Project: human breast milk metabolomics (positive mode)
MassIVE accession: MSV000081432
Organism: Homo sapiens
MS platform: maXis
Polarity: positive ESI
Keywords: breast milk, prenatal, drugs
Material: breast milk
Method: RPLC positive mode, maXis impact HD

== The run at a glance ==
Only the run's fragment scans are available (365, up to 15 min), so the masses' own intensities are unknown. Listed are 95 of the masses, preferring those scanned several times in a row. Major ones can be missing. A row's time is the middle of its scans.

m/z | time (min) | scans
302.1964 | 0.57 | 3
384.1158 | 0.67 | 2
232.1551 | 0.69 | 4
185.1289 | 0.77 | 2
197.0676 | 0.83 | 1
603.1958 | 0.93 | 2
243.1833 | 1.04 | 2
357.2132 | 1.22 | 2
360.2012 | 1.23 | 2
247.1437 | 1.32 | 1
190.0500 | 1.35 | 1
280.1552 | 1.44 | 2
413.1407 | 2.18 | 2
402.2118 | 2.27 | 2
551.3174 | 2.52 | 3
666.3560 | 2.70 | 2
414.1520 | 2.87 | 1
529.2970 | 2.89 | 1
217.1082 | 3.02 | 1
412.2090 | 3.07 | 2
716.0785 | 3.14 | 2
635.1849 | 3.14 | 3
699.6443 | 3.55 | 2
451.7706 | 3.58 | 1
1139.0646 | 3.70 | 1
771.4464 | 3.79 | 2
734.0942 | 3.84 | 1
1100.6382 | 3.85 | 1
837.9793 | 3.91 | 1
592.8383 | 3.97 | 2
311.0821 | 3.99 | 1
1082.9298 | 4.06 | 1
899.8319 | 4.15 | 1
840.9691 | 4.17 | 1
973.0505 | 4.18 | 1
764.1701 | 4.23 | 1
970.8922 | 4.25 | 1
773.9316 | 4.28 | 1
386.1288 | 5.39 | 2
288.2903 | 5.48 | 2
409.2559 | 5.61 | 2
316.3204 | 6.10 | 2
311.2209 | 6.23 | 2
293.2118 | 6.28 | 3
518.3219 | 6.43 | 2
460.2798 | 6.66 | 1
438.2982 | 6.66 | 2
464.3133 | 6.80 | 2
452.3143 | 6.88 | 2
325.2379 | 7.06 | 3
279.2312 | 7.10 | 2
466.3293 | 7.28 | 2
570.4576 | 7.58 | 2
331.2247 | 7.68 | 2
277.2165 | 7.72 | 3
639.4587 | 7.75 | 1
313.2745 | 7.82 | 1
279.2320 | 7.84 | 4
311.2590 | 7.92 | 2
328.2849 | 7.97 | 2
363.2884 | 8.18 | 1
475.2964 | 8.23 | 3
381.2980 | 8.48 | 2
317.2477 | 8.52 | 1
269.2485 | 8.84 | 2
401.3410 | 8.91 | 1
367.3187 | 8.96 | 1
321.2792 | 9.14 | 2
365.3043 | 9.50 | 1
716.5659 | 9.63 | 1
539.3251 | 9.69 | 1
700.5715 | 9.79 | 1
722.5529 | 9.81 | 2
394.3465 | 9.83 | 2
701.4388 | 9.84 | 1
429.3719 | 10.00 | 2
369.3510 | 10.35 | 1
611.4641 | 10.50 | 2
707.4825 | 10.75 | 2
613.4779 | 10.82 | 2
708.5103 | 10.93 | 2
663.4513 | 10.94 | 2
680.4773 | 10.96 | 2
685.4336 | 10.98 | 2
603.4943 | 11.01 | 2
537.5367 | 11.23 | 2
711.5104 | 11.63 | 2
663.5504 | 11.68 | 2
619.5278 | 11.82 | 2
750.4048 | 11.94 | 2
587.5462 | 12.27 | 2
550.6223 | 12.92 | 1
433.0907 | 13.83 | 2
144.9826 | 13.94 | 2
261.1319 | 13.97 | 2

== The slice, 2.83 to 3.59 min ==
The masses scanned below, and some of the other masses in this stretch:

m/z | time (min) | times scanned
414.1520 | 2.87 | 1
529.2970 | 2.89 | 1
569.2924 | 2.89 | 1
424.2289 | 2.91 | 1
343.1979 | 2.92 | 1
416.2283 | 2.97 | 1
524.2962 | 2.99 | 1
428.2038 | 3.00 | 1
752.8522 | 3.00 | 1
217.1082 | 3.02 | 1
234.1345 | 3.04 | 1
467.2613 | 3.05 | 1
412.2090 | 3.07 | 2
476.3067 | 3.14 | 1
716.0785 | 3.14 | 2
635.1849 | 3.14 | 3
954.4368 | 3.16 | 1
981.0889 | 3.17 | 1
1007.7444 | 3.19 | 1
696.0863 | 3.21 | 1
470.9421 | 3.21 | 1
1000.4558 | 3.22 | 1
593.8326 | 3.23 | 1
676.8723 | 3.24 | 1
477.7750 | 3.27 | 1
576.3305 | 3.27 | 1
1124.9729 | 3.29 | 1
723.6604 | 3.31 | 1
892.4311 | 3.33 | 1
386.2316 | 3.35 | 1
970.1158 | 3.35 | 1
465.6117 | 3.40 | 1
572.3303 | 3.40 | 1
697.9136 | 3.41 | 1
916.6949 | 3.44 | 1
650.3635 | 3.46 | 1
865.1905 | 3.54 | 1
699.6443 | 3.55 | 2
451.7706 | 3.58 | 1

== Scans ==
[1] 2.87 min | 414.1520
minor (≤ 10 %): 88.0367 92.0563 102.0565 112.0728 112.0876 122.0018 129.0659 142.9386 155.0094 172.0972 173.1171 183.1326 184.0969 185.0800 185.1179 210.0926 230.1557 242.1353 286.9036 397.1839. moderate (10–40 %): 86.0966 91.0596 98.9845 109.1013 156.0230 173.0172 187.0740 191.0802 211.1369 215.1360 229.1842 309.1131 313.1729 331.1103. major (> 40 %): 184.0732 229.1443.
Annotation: Small ions: 102.0565 C4H8NO2+, 86.0966 C5H12N+. Formula: undetermined. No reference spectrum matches.

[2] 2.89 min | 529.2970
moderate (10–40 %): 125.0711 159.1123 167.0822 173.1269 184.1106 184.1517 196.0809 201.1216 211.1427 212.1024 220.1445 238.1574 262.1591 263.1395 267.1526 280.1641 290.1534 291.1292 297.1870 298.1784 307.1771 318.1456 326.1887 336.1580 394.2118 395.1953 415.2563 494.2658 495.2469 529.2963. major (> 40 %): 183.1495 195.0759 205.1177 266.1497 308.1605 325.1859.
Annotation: Likely formula C23H40N6O8 ([M+H]+, ion C23H41N6O8+). Estimated probability 0.97. Likely class: Carboxylic acids and derivatives.
Peaks: m/z 529.2963 precursor; m/z 494.2658 C23H36N5O7+ (H2O + NH3 lost); m/z 395.1953 C18H27N4O6+; m/z 308.1605 C15H22N3O4+; m/z 298.1784 C14H24N3O4+; m/z 266.1497 C13H20N3O3+; m/z 263.1395 C14H19N2O3+; m/z 262.1591 C19H20N+; m/z 220.1445 C12H18N3O+; m/z 212.1024 C9H14N3O3+; m/z 205.1177 C8H17N2O4+; m/z 195.0759 C9H11N2O3+; m/z 183.1495 C10H19N2O+; m/z 167.0822 C8H11N2O2+; m/z 159.1123 C7H15N2O2+; m/z 125.0711 C6H9N2O+

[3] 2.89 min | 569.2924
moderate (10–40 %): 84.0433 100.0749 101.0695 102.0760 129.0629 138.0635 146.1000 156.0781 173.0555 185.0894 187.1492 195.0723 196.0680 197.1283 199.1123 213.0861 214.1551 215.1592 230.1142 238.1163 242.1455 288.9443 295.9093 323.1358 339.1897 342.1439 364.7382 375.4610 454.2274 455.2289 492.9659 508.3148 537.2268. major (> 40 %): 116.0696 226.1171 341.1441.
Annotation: Likely formula C25H40N6O9 ([M+H]+, ion C25H41N6O9+). A better scan would help confirm this. Estimated probability 0.92.
Peaks: m/z 454.2274 C20H32N5O7+; m/z 342.1439 C13H20N5O6+; m/z 242.1455 C6H20N5O5+; m/z 238.1163 C6H16N5O5+; m/z 230.1142 C9H16N3O4+; m/z 214.1551 C10H20N3O2+; m/z 199.1123 C14H15O+; m/z 197.1283 C10H17N2O2+; m/z 195.0723 C4H11N4O5+; m/z 187.1492 C14H19+; m/z 173.0555 C6H9N2O4+; m/z 156.0781 C6H10N3O2+; m/z 100.0749 C5H10NO+
Possible structures for C25H40N6O9 [M+H]+ (probability): 10% CCC(C)C(NC(=O)C(CCC(N)=O)NC(=O)C1CCCN1C(=O)C(N)CC(=O)O)C(=O)N1CCCC1C(=O)O (in silico); 7% CC(C)CC(NC(=O)C(CCC(N)=O)NC(=O)C1CCCN1C(=O)C(N)CC(=O)O)C(=O)N1CCCC1C(=O)O (in silico); 83% none of these

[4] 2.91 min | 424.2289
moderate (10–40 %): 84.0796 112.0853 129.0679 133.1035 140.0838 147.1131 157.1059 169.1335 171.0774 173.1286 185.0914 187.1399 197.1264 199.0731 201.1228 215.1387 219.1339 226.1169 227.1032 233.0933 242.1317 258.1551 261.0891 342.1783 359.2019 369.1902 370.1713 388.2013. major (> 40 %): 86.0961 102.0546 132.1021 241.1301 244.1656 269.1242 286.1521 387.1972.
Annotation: Losses from the precursor: C6H12O6 to 244.1656. Small ions: 102.0546 C4H8NO2+, 86.0961 C5H12N+, 84.0796 C5H10N+. Formula: undetermined. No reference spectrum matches.

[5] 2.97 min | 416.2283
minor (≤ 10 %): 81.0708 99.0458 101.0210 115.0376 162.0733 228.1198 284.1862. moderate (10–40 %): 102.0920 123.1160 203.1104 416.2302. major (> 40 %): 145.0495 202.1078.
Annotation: Likely formula C20H33NO8 ([M+H]+, ion C20H34NO8+). Estimated probability 0.81.
Peaks: m/z 416.2302 precursor; m/z 284.1862 C15H26NO4+; m/z 202.1078 C9H16NO4+; m/z 145.0495 C6H9O4+; m/z 123.1160 C9H15+; m/z 115.0376 C5H7O3+; m/z 102.0920 C5H12NO+; m/z 99.0458 C5H7O2+; m/z 81.0708 C6H9+
Possible structures for C20H33NO8 [M+H]+ (probability): 18% COC(=O)CCC(=O)OC1CC(C)(C)N(CCOC(=O)CCC(=O)O)C(C)(C)C1 (in silico); 82% none of these

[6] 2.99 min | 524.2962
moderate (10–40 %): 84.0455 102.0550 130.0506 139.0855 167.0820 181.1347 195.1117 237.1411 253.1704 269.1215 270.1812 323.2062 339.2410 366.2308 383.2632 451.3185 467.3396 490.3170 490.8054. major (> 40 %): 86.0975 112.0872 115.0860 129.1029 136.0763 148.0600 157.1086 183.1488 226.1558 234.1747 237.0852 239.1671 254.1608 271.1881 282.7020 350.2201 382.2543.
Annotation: Small ions: 115.0860 C5H11N2O+, 102.0550 C4H8NO2+, 86.0975 C5H12N+, 84.0455 C4H6NO+. Formula: undetermined. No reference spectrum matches.

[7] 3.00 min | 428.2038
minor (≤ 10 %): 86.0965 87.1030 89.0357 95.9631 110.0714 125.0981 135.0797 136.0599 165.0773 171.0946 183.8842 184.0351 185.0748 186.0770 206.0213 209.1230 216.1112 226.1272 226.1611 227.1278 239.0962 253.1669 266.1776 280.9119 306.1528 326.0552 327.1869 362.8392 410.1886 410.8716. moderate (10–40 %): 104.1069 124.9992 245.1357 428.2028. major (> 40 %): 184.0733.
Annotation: A weak lead: LPC 9:1;O2, C17H34NO9P, [M+H]+. Estimated probability 0.56.
Peaks: m/z 428.2028 precursor; m/z 227.1278 C12H19O4+; m/z 226.1611 C16H20N+; m/z 184.0733 C5H15NO4P+; m/z 124.9992 C2H6O4P+; m/z 104.1069 C5H14NO+; m/z 86.0965 C5H12N+

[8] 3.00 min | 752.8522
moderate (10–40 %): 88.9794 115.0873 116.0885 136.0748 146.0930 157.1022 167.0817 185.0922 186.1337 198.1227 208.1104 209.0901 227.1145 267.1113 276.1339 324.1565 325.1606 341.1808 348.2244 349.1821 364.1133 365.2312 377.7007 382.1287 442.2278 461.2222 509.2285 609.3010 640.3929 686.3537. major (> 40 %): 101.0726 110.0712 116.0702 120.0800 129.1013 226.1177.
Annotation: Small ions: 157.1022 C12H13+, 116.0702 C5H10NO2+, 115.0873 C5H11N2O+, 101.0726 C4H9N2O+. Formula: undetermined. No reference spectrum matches.

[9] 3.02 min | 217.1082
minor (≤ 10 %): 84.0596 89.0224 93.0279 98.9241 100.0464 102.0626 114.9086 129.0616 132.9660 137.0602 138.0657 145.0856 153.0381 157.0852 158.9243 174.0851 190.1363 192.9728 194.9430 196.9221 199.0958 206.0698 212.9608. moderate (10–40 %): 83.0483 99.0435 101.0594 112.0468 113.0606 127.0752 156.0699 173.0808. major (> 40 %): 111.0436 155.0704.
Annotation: [M+H]+ of C10H16O5; a weak lead is Lactone G (AA-DEG), O=C1CCCCC(=O)OCCOCCO1 or something close to it. Estimated probability 0.53.
Peaks: m/z 173.0808 C8H13O4+ (C2H4O lost); m/z 157.0852 C8H13O3+ (C2H4O2 lost); m/z 155.0704 C8H11O3+ (C2H6O2 lost); m/z 145.0856 C7H13O3+ (C3H4O2 lost); m/z 137.0602 C8H9O2+; m/z 127.0752 C7H11O2+ (C3H6O3 lost); m/z 113.0606 C6H9O2+; m/z 111.0436 C6H7O2+; m/z 101.0594 C5H9O2+; m/z 99.0435 C5H7O2+; m/z 89.0224 C3H5O3+; m/z 83.0483 C5H7O+
Possible structures (probability): 31% Lactone G (AA-DEG), O=C1CCCCC(=O)OCCOCCO1 as [M+H]+; 21% bis(2-hydroxyethyl) hexanedioate, O=C(CCCCC(=O)OCCO)OCCO as [M+H-H2O]+; 48% none of these

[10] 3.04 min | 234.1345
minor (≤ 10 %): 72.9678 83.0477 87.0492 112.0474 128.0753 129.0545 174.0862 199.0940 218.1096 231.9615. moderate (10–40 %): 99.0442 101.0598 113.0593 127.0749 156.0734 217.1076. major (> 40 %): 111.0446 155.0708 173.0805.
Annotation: Comes out with scan 9, and the two masses fit one molecule, C10H16O5, as [M+H]+ there and [M+NH4]+ here. So this ion is probably C10H20NO5+.
Peaks: m/z 217.1076 C10H17O5+ (NH3 lost); m/z 173.0805 C8H13O4+ (C2H7NO lost); m/z 155.0708 C8H11O3+; m/z 129.0545 C6H9O3+; m/z 127.0749 C7H11O2+; m/z 113.0593 C6H9O2+; m/z 111.0446 C6H7O2+; m/z 101.0598 C5H9O2+; m/z 99.0442 C5H7O2+; m/z 83.0477 C5H7O+

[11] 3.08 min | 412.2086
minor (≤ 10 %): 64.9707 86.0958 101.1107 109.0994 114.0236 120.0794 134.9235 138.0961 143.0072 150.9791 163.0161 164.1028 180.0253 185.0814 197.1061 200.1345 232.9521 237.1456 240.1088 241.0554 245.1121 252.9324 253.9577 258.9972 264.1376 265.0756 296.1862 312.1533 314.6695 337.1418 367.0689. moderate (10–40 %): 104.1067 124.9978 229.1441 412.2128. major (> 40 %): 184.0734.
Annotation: A weak lead: LPC 9:1;O, C17H34NO8P, [M+H]+. A better scan would help confirm this. Estimated probability 0.90.
Peaks: m/z 412.2128 precursor; m/z 337.1418 C14H26O7P+ (C3H9NO lost); m/z 296.1862 C16H26NO4+; m/z 264.1376 C11H23NO4P+; m/z 229.1441 C12H21O4+; m/z 185.0814 C9H13O4+; m/z 184.0734 C5H15NO4P+; m/z 163.0161 C5H8O4P+; m/z 150.9791 C3H4O5P+; m/z 120.0794 C8H10N+; m/z 104.1067 C5H14NO+; m/z 86.0958 C5H12N+

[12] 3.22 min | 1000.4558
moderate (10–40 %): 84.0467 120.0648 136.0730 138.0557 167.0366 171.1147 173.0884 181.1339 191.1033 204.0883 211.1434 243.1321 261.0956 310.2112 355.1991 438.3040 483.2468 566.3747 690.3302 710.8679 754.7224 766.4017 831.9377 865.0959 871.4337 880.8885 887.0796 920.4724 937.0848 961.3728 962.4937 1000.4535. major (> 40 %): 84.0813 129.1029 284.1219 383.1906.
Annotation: Small ions: 120.0648 C4H10NO3+, 84.0813 C5H10N+. Formula: undetermined. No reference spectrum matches.

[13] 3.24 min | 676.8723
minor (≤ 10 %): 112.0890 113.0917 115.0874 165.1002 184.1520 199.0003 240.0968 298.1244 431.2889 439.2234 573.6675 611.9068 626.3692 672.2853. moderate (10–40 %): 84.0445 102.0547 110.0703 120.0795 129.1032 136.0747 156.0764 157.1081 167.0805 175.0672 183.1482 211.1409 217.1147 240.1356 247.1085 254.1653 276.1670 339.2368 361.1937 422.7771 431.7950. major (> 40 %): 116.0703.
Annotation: Small ions: 116.0703 C5H10NO2+, 115.0874 C5H11N2O+, 102.0547 C4H8NO2+. Formula: undetermined. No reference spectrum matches.

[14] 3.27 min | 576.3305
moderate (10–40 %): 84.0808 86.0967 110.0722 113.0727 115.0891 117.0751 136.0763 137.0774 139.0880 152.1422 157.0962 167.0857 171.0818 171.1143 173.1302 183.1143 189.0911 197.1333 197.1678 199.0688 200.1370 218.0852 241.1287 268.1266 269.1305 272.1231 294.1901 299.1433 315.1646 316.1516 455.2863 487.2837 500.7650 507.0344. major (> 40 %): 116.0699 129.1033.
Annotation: Small ions: 116.0699 C5H10NO2+, 113.0727 C5H9N2O+, 86.0967 C5H12N+, 84.0808 C5H10N+. Formula: undetermined. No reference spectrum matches.

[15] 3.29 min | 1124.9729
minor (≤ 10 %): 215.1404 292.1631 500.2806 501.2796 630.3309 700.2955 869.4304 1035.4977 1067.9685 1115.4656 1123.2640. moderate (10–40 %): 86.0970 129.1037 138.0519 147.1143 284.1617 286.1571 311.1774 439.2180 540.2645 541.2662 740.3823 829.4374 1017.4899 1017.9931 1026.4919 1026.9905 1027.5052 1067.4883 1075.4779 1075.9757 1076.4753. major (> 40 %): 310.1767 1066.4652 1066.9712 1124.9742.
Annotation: Losses from the precursor: H3PO4 to 1026.9905. Small ions: 129.1037 C6H13N2O+, 86.0970 C5H12N+. Formula: undetermined. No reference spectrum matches.

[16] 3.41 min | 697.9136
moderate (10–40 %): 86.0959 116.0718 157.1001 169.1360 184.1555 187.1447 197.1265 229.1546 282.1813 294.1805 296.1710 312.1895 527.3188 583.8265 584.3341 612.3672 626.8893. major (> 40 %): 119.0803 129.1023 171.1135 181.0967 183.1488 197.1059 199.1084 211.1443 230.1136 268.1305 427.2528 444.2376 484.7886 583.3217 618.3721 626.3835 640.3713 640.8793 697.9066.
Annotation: Small ions: 119.0803 C4H11N2O2+, 116.0718 C5H10NO2+, 86.0959 C5H12N+. Formula: undetermined. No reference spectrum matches.

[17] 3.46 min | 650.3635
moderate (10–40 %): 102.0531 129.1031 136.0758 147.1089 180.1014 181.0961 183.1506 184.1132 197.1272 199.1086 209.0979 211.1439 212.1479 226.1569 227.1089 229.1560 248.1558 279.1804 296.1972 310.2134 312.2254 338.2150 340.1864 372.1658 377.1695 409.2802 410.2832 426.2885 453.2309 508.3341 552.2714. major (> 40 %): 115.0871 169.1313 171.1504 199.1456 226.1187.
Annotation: Small ions: 115.0871 C5H11N2O+. Formula: undetermined. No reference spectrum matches.

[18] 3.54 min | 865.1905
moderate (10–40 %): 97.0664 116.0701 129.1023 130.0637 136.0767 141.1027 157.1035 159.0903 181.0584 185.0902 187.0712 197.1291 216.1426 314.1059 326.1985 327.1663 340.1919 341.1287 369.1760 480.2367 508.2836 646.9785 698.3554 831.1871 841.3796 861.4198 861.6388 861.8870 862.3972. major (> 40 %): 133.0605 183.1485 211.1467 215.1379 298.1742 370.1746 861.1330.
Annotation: Small ions: 116.0701 C5H10NO2+, 97.0664 C6H9O+. Formula: undetermined. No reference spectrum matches.

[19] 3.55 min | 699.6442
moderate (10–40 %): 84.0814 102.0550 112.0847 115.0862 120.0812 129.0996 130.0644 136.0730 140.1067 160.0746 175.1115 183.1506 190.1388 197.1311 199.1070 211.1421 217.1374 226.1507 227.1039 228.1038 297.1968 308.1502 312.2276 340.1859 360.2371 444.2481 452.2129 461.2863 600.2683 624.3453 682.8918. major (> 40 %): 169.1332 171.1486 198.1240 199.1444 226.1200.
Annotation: Small ions: 120.0812 C8H10N+, 115.0862 C5H11N2O+, 102.0550 C4H8NO2+, 84.0814 C5H10N+. Formula: undetermined. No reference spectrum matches.

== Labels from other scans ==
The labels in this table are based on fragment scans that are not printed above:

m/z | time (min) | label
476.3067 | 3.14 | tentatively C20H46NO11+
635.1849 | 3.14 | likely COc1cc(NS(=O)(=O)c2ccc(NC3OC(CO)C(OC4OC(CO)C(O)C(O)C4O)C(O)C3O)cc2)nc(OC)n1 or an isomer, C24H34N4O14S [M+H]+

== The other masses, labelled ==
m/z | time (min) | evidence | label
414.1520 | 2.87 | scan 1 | not assigned
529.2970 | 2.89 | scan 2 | probably C23H40N6O8 [M+H]+
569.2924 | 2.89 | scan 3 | probably C25H40N6O9 [M+H]+
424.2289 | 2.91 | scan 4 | not assigned
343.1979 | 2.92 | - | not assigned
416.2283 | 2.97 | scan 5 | probably C20H33NO8 [M+H]+
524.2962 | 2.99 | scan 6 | not assigned
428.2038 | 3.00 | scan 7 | tentatively LPC 9:1;O2, C17H34NO9P [M+H]+
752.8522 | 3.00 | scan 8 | not assigned
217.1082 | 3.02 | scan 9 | tentatively Lactone G (AA-DEG) or an isomer, C10H16O5 [M+H]+, usually a lab contaminant
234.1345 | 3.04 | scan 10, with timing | probably [M+NH4]+ of the molecule that gives 217.1082 (tentatively Lactone G (AA-DEG) or an isomer), usually a lab contaminant
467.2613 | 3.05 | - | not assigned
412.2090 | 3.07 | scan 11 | tentatively LPC 9:1;O, C17H34NO8P [M+H]+
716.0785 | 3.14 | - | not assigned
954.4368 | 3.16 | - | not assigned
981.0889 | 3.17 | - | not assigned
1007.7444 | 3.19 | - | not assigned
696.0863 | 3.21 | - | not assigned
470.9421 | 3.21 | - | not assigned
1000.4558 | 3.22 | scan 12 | not assigned
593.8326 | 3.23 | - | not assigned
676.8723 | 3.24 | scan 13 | not assigned
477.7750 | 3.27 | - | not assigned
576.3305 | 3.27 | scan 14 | not assigned
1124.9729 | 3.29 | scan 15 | not assigned
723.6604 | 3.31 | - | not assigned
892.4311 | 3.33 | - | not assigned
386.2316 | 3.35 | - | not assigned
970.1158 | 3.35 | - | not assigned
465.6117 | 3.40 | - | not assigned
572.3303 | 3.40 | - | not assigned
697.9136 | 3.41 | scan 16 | not assigned
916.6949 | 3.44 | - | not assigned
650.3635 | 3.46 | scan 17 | not assigned
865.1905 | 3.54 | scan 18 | not assigned
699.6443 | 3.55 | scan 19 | not assigned
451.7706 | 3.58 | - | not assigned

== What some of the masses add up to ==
- At 3.02 min, 2 masses probably come from one molecule, tentatively Lactone G (AA-DEG) or an isomer (C10H16O5), usually a lab contaminant: 217.1082 [M+H]+ and 234.1345 [M+NH4]+.